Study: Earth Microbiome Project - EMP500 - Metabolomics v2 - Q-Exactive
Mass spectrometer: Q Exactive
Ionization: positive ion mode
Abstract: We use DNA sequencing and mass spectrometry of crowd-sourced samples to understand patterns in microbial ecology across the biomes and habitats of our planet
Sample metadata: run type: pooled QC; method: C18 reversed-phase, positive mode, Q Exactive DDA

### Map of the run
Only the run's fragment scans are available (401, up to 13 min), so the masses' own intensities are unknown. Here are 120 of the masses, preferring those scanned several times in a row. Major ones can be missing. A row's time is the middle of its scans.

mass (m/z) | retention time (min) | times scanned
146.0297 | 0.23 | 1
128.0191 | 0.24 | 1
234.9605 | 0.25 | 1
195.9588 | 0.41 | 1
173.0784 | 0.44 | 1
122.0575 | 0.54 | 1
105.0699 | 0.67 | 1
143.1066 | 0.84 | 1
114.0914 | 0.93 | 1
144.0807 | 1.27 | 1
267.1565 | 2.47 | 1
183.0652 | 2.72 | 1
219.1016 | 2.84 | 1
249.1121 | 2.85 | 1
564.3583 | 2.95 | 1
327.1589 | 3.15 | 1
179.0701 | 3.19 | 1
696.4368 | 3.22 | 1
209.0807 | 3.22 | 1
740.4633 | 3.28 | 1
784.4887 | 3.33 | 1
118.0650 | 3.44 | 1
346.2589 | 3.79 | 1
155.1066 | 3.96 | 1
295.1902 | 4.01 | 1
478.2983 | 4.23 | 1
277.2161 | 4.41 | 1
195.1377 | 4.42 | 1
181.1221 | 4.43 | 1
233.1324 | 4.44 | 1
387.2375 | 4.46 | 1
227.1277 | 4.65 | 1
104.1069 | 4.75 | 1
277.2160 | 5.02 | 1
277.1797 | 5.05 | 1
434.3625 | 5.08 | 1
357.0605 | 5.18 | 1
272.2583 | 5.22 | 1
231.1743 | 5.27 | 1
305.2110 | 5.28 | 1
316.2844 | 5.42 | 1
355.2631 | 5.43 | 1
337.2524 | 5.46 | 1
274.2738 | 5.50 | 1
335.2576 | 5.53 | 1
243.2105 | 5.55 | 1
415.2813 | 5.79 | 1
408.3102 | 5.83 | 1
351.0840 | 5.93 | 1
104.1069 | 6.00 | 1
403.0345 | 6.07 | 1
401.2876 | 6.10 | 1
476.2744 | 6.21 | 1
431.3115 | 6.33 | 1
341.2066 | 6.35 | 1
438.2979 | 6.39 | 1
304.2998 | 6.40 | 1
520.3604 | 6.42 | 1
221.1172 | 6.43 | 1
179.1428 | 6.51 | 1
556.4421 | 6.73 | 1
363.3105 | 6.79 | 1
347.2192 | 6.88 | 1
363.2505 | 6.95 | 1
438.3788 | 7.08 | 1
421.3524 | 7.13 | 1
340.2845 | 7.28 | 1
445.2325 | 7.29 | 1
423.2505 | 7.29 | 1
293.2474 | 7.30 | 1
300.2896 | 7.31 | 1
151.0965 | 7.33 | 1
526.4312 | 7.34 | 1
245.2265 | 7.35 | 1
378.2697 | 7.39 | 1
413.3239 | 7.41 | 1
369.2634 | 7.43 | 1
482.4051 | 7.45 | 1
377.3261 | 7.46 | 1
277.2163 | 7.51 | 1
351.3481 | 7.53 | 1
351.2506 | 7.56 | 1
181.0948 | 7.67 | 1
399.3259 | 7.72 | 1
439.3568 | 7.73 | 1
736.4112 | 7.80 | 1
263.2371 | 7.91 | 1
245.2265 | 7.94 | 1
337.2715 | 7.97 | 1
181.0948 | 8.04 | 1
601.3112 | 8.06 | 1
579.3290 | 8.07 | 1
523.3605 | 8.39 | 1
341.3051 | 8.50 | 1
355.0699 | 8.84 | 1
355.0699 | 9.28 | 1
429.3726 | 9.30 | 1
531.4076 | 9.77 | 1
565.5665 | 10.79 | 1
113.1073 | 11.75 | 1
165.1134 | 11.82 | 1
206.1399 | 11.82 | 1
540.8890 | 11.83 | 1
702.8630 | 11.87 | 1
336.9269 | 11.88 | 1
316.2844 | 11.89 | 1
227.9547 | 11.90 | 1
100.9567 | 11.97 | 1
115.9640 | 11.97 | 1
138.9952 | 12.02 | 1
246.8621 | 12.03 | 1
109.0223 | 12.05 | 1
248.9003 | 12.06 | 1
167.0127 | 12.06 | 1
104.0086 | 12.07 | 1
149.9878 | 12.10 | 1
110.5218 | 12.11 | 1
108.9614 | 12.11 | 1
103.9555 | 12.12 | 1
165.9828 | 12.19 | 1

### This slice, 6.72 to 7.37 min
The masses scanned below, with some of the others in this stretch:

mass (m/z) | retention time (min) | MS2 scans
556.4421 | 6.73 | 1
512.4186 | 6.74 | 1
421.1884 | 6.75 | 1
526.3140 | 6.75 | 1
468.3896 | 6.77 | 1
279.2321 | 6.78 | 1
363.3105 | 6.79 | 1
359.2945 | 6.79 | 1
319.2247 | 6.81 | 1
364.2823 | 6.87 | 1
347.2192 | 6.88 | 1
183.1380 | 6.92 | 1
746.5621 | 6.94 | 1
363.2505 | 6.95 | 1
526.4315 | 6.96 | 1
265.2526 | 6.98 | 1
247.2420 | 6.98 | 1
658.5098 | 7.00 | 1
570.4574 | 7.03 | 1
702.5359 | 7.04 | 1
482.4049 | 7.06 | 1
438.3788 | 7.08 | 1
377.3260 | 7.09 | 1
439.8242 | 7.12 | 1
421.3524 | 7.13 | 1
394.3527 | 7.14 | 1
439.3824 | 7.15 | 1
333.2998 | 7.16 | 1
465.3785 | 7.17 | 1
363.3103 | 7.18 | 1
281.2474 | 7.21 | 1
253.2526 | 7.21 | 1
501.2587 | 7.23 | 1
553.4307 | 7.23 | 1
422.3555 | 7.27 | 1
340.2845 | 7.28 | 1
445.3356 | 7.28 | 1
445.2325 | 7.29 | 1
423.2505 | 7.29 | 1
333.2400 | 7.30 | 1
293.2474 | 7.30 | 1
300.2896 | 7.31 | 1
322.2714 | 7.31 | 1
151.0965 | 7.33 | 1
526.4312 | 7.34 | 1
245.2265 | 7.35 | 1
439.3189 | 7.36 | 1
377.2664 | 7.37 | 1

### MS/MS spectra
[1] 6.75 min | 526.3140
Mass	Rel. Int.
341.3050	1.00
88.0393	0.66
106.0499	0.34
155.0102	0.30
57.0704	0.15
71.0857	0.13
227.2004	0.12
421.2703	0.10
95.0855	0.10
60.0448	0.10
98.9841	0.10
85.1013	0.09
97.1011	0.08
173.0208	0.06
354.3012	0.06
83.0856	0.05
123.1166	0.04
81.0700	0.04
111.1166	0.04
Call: A weak lead: LPS 18:0, C24H48NO9P, [M+H]+.

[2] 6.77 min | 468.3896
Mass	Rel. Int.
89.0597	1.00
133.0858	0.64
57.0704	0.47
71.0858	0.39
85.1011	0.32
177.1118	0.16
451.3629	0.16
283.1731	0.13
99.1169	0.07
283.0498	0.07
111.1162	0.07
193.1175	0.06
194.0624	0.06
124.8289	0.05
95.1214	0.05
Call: Neutral losses: NH3 to 451.3629. Fragments: 451.3629 C24H51O7+, 111.1162 C8H15+, 99.1169 C7H15+, 85.1011 C6H13+, 71.0858 C5H11+, 57.0704 C4H9+. [M+NH4]+ of C24H50O7; a weak lead is Hexaethylene glycol monododecyl ether, CCCCCCCCCCCCOCCOCCOCCOCCOCCOCCO or something close to it. Likely class: Organooxygen compounds.

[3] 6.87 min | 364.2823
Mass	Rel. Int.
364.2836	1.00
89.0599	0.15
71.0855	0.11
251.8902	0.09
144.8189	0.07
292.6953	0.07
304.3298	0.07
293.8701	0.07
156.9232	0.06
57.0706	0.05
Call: Composition C20H39NNaO3+; not identified further. Another ion of the same compound would help confirm this.

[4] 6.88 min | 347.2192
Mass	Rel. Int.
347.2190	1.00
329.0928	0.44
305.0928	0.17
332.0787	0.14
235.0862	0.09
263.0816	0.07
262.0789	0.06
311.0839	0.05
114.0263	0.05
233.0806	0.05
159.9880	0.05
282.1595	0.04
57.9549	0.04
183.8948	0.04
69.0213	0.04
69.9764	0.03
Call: Tentative composition C19H32NaO4+. A better scan would help confirm this.

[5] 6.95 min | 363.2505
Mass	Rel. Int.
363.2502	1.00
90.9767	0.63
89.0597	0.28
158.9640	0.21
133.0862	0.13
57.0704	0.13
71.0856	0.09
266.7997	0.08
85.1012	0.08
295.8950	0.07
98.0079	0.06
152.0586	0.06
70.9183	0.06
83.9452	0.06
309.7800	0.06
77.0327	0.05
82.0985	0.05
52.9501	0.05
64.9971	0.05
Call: Tentative composition C20H36NaO4+. Another ion of the same compound would help confirm this.

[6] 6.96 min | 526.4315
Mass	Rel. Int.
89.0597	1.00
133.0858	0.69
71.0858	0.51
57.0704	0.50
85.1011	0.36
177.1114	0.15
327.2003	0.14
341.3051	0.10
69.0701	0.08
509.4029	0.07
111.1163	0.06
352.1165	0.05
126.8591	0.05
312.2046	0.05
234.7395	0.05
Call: Assigned ions: 509.4029 C27H57O8+, 327.2003 C14H31O8+, 85.1011 C6H13+, 71.0858 C5H11+, 69.0701 C5H9+, 57.0704 C4H9+. [M+NH4]+ of C27H56O8; a weak lead is CCCCCCCCCCCCCOCCOCCOCCOCCOCCOCCOCCO or something close to it. Likely class: Organooxygen compounds.

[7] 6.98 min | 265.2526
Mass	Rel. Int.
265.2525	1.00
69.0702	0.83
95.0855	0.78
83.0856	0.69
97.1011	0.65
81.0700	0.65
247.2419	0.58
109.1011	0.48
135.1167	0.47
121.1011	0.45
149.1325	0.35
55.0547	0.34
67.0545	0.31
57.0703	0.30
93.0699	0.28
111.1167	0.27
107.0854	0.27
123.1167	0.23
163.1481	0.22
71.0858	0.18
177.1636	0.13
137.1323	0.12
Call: Assigned ions: 97.1011 C7H13+, 95.0855 C7H11+, 83.0856 C6H11+, 69.0702 C5H9+. C18H34O2, seen as [M+H-H2O]+: FA 18:1. Belongs to fatty acid.

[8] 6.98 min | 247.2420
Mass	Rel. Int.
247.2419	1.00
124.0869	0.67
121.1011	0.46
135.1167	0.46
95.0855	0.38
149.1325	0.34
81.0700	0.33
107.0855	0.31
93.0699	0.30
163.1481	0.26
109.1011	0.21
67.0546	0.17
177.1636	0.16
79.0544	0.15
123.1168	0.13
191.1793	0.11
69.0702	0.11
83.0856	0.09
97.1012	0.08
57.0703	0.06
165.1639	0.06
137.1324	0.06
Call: Elutes with scan 7, and together they fit one molecule, C18H34O2, as [M+H-H2O]+ there and [M+H-2H2O]+ here. The ion is then C18H31+.

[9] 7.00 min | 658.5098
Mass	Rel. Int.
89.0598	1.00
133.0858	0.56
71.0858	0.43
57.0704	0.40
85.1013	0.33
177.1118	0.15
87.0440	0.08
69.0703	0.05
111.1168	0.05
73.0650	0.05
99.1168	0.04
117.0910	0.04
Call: Assigned product ions: 177.1118 C8H17O4+, 133.0858 C6H13O3+, 89.0598 C4H9O2+, 85.1013 C6H13+, 71.0858 C5H11+, 57.0704 C4H9+. [M+NH4]+ of C33H68O11; a weak lead is C13-Alcohol-10-ethoxylate, CCCCCCCCCCCCCOCCOCCOCCOCCOCCOCCOCCOCCOCCOCCO or something close to it. Likely class: Organooxygen compounds.
Structure candidates for C33H68O11 [M+NH4]+, most likely first:
C13-Alcohol-10-ethoxylate, CCCCCCCCCCCCCOCCOCCOCCOCCOCCOCCOCCOCCOCCOCCO, p=38%
CC(C)CCCCCCCCCCOCCOCCOCCOCCOCCOCCOCCOCCOCCOCCO, p=4%
something else, p=58%

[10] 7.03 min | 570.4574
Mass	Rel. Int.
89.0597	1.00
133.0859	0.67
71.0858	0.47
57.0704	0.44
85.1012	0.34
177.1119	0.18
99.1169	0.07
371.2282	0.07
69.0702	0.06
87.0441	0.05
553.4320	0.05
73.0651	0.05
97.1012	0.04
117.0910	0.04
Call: Assigned ions: 133.0859 C6H13O3+, 89.0597 C4H9O2+, 71.0858 C5H11+. [M+NH4]+ of C29H60O9; a weak lead is CCCCCCCCCCCCCOCCOCCOCCOCCOCCOCCOCCOCCO or something close to it. Likely class: Organooxygen compounds.
Structure candidates for C29H60O9 [M+NH4]+, most likely first:
CCCCCCCCCCCCCOCCOCCOCCOCCOCCOCCOCCOCCO, p=41%
CC(C)CCCCCCCCCCOCCOCCOCCOCCOCCOCCOCCOCCO, p=10%
something else, p=49%

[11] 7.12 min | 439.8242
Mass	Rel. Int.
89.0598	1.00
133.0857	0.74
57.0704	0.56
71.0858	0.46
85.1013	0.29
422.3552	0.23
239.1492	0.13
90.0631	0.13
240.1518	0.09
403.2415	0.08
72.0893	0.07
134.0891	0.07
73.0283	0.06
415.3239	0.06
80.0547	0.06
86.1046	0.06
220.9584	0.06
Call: Low-mass fragments fit 133.0857 C6H13O3+, 89.0598 C4H9O2+, 85.1013 C6H13+, 71.0858 C5H11+, 57.0704 C4H9+.

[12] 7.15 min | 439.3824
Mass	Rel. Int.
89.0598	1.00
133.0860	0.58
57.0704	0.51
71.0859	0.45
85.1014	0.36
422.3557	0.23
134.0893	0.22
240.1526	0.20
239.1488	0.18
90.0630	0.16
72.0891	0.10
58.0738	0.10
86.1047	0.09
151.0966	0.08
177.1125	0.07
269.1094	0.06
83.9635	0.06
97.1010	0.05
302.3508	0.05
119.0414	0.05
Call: Neutral losses: NH3 to 422.3557. Ion C23H52NO6+, likely [M+NH4]+ of C23H48O6; structure open. Likely class: Organooxygen compounds. The selected precursor is its M+1 isotope peak.

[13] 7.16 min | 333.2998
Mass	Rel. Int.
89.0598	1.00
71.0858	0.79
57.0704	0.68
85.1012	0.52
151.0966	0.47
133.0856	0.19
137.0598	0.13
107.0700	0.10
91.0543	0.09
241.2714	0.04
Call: Peaks explained: 85.1012 C6H13+, 71.0858 C5H11+, 57.0704 C4H9+. [M+H]+ of C19H40O4; a weak lead is 2-[2-(2-tridecoxyethoxy)ethoxy]ethanol, CCCCCCCCCCCCCOCCOCCOCCO or something close to it. Likely class: Organooxygen compounds.

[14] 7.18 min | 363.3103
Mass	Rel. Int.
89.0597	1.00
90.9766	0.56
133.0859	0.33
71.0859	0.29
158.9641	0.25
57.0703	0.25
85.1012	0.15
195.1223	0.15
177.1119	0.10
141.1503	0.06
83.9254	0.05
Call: Fragment formulas: 195.1223 C8H19O5+, 85.1012 C6H13+, 71.0859 C5H11+, 57.0703 C4H9+. [M+H]+ of C20H42O5; a weak lead is 3,6,9,12-Tetraoxatetracosan-1-ol, CCCCCCCCCCCCOCCOCCOCCOCCO or something close to it. Likely class: Organooxygen compounds.

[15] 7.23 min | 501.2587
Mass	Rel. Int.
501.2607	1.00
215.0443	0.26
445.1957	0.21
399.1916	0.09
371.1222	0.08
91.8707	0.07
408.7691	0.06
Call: Neutral losses: C4H8 to 445.1957. Tentative formulas, best first: C23H43NaO8P+ 0.25.

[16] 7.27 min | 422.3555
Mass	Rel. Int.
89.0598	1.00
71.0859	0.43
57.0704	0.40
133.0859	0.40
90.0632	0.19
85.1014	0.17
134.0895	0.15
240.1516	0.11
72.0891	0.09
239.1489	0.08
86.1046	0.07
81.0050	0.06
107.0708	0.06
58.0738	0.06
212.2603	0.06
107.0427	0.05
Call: Ion C23H49O6+, likely [M+H]+ of C23H48O6; structure open. Likely class: Organooxygen compounds. The selected precursor is its M+1 isotope peak.

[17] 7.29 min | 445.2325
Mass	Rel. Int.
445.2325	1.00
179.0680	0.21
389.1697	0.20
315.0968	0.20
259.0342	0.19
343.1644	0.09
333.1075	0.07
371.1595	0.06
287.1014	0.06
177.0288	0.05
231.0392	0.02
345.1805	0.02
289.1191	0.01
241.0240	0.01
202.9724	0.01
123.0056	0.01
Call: Neutral losses: C4H8 to 389.1697. Fragments: 389.1697 C16H31NaO7P+, 343.1644 C15H29NaO5P+, 333.1075 C12H23NaO7P+, 315.0968 C12H21NaO6P+, 259.0342 C8H13NaO6P+, 179.0680 C8H12NaO3+. Tentatively dibutyl 2-dibutoxyphosphorylbutanedioate, CCCCOC(=O)CC(C(=O)OCCCC)P(=O)(OCCCC)OCCCC (C20H39O7P, [M+Na]+). Likely class: Organic phosphonic acids and derivatives.
Structure candidates for C20H39O7P [M+Na]+, most likely first:
dibutyl 2-dibutoxyphosphorylbutanedioate, CCCCOC(=O)CC(C(=O)OCCCC)P(=O)(OCCCC)OCCCC, p=54%
CC(C)COC(=O)CC(C(=O)OCC(C)C)P(=O)(OCC(C)C)OCC(C)C (in silico), p=6%
something else, p=40%

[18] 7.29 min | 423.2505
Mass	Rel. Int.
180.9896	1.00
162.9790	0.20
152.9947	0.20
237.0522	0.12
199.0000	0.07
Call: Appears at about the same time as scan 17, and together they fit one molecule, C20H39O7P, as [M+Na]+ there and [M+H]+ here. Fragment formulas: 180.9896 C4H6O6P+, 162.9790 C4H4O5P+, 152.9947 C3H6O5P+. Tentatively dibutyl 2-dibutoxyphosphorylbutanedioate, CCCCOC(=O)CC(C(=O)OCCCC)P(=O)(OCCCC)OCCCC (C20H39O7P, [M+H]+). Likely class: Organic phosphonic acids and derivatives.
Structure candidates for C20H39O7P [M+H]+, most likely first:
dibutyl 2-dibutoxyphosphorylbutanedioate, CCCCOC(=O)CC(C(=O)OCCCC)P(=O)(OCCCC)OCCCC, p=63%
something else, p=37%

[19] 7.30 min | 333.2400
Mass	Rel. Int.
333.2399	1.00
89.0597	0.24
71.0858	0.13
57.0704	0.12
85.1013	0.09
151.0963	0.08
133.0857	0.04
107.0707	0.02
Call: Low-mass fragments fit 151.0963 C6H15O4+, 89.0597 C4H9O2+, 85.1013 C6H13+, 71.0858 C5H11+, 57.0704 C4H9+.

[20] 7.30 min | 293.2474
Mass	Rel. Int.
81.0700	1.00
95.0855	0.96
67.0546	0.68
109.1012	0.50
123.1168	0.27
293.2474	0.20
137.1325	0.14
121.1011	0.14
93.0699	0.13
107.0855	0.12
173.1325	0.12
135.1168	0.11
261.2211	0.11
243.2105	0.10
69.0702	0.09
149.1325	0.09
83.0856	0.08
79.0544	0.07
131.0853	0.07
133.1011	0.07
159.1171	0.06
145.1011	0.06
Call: Neutral losses: CH4O to 261.2211. Fragment formulas: 95.0855 C7H11+, 81.0700 C6H9+, 67.0546 C5H7+. A weak lead: FA 18:3 methyl ester, C19H32O2, [M+H]+.

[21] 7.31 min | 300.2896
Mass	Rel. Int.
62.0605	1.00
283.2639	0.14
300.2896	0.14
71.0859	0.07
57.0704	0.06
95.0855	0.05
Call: The precursor loses H3N (ammonia) to 283.2639. Neutral formula C18H37NO2 ([M+H]+); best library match Palmitoylethanolamide, SMILES CCCCCCCCCCCCCCCC(=O)NCCO. Branching and double-bond position are not determined by this spectrum. (Carboximidic acids and derivatives)

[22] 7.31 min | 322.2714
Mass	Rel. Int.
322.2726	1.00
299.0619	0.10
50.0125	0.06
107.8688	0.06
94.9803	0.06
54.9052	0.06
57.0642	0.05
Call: Comes out with scan 21, and together they fit one molecule, C18H37NO2, as [M+H]+ there and [M+Na]+ here. So this ion is probably C18H37NNaO2+.

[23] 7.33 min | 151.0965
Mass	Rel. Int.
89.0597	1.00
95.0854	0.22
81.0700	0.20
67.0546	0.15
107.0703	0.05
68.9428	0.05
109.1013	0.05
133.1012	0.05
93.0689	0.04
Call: Fragment formulas: 107.0703 C4H11O3+, 89.0597 C4H9O2+, 67.0546 C5H7+. Tentatively Triethylene glycol, OCCOCCOCCO (C6H14O4, [M+H]+). Likely class: Organooxygen compounds.
Structure candidates for C6H14O4 [M+H]+, most likely first:
Triethylene glycol, OCCOCCOCCO, p=61%
something else, p=39%

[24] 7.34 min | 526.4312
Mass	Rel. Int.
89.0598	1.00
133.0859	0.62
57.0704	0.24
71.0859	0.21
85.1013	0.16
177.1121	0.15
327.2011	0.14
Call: Assigned ions: 327.2011 C14H31O8+, 85.1013 C6H13+, 71.0859 C5H11+, 57.0704 C4H9+. [M+NH4]+ of C27H56O8; a weak lead is CCCCCCCCCCCCCOCCOCCOCCOCCOCCOCCOCCO or something close to it. Likely class: Organooxygen compounds.

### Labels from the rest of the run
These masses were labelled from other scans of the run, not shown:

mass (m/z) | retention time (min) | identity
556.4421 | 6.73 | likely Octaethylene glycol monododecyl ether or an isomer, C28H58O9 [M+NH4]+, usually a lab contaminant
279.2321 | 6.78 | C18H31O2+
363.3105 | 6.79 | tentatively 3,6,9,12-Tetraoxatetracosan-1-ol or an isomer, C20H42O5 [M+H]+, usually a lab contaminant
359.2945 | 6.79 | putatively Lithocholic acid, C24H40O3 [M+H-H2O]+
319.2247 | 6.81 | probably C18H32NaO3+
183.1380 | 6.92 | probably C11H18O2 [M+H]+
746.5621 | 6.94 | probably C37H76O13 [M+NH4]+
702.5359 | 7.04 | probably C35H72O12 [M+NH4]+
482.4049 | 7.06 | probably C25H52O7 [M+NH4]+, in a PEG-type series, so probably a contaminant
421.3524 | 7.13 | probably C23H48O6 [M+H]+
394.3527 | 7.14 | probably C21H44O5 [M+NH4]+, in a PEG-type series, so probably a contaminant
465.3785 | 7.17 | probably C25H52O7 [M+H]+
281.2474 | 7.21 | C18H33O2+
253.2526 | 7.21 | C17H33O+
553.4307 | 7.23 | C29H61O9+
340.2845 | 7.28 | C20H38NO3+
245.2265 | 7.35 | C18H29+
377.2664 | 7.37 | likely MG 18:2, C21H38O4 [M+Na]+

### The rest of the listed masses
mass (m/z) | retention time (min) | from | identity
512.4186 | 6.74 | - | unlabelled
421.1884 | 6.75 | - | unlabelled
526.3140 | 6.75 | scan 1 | tentatively LPS 18:0, C24H48NO9P [M+H]+
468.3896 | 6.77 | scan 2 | tentatively Hexaethylene glycol monododecyl ether or an isomer, C24H50O7 [M+NH4]+, usually a lab contaminant
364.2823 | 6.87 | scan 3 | probably C20H39NNaO3+
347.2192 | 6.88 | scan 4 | tentatively C19H32NaO4+
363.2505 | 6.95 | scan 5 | tentatively C20H36NaO4+
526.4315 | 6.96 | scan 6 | tentatively CCCCCCCCCCCCCOCCOCCOCCOCCOCCOCCOCCO or an isomer, C27H56O8 [M+NH4]+, usually a lab contaminant
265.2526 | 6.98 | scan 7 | putatively FA 18:1, C18H34O2 [M+H-H2O]+
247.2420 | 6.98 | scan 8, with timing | probably [M+H-2H2O]+ of the molecule that gives 265.2526 (putatively FA 18:1)
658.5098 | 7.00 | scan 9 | tentatively C13-Alcohol-10-ethoxylate or an isomer, C33H68O11 [M+NH4]+, usually a lab contaminant
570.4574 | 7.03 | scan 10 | tentatively CCCCCCCCCCCCCOCCOCCOCCOCCOCCOCCOCCOCCO or an isomer, C29H60O9 [M+NH4]+, usually a lab contaminant
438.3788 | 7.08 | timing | probably [M+NH4]+ of the molecule that gives 421.3524 (C23H48O6)
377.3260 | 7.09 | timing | probably [M+H]+ of the molecule that gives 394.3527 (C21H44O5), in a PEG-type series, so probably a contaminant
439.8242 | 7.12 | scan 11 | unlabelled
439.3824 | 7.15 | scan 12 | perhaps an isotope peak of C23H52NO6+
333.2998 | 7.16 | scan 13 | tentatively 2-[2-(2-tridecoxyethoxy)ethoxy]ethanol or an isomer, C19H40O4 [M+H]+, usually a lab contaminant
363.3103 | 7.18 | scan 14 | tentatively 3,6,9,12-Tetraoxatetracosan-1-ol or an isomer, C20H42O5 [M+H]+, usually a lab contaminant
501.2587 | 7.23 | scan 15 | unlabelled
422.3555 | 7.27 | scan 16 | perhaps an isotope peak of C23H49O6+
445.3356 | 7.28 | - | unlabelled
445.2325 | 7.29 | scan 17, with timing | probably [M+Na]+ of the molecule that gives 423.2505 (tentatively dibutyl 2-dibutoxyphosphorylbutanedioate), usually a lab contaminant
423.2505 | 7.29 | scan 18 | tentatively dibutyl 2-dibutoxyphosphorylbutanedioate, C20H39O7P [M+H]+, usually a lab contaminant
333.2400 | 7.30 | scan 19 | unlabelled
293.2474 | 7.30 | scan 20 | tentatively FA 18:3 methyl ester, C19H32O2 [M+H]+
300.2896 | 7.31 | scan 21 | putatively Palmitoylethanolamide or an isomer, C18H37NO2 [M+H]+
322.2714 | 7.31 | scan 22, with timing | probably [M+Na]+ of the molecule that gives 300.2896 (putatively Palmitoylethanolamide or an isomer)
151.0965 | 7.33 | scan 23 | tentatively Triethylene glycol, C6H14O4 [M+H]+, usually a lab contaminant
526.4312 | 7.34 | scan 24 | tentatively CCCCCCCCCCCCCOCCOCCOCCOCCOCCOCCOCCO or an isomer, C27H56O8 [M+NH4]+, usually a lab contaminant
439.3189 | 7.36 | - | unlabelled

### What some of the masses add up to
- At 6.98 min, 2 masses probably come from one molecule, putatively FA 18:1 (C18H34O2): 265.2526 [M+H-H2O]+ and 247.2420 [M+H-2H2O]+.
- At 7.13 min, 2 masses probably come from one molecule, C23H48O6: 421.3524 [M+H]+ and 438.3788 [M+NH4]+.
- At 7.14 min, 2 masses probably come from one molecule, C21H44O5, in a PEG-type series, so probably a contaminant: 394.3527 [M+NH4]+ and 377.3260 [M+H]+.
- At 7.29 min, 2 masses probably come from one molecule, tentatively dibutyl 2-dibutoxyphosphorylbutanedioate (C20H39O7P), usually a lab contaminant: 423.2505 [M+H]+ and 445.2325 [M+Na]+.
- At 7.31 min, 2 masses probably come from one molecule, putatively Palmitoylethanolamide or an isomer (C18H37NO2): 300.2896 [M+H]+ and 322.2714 [M+Na]+.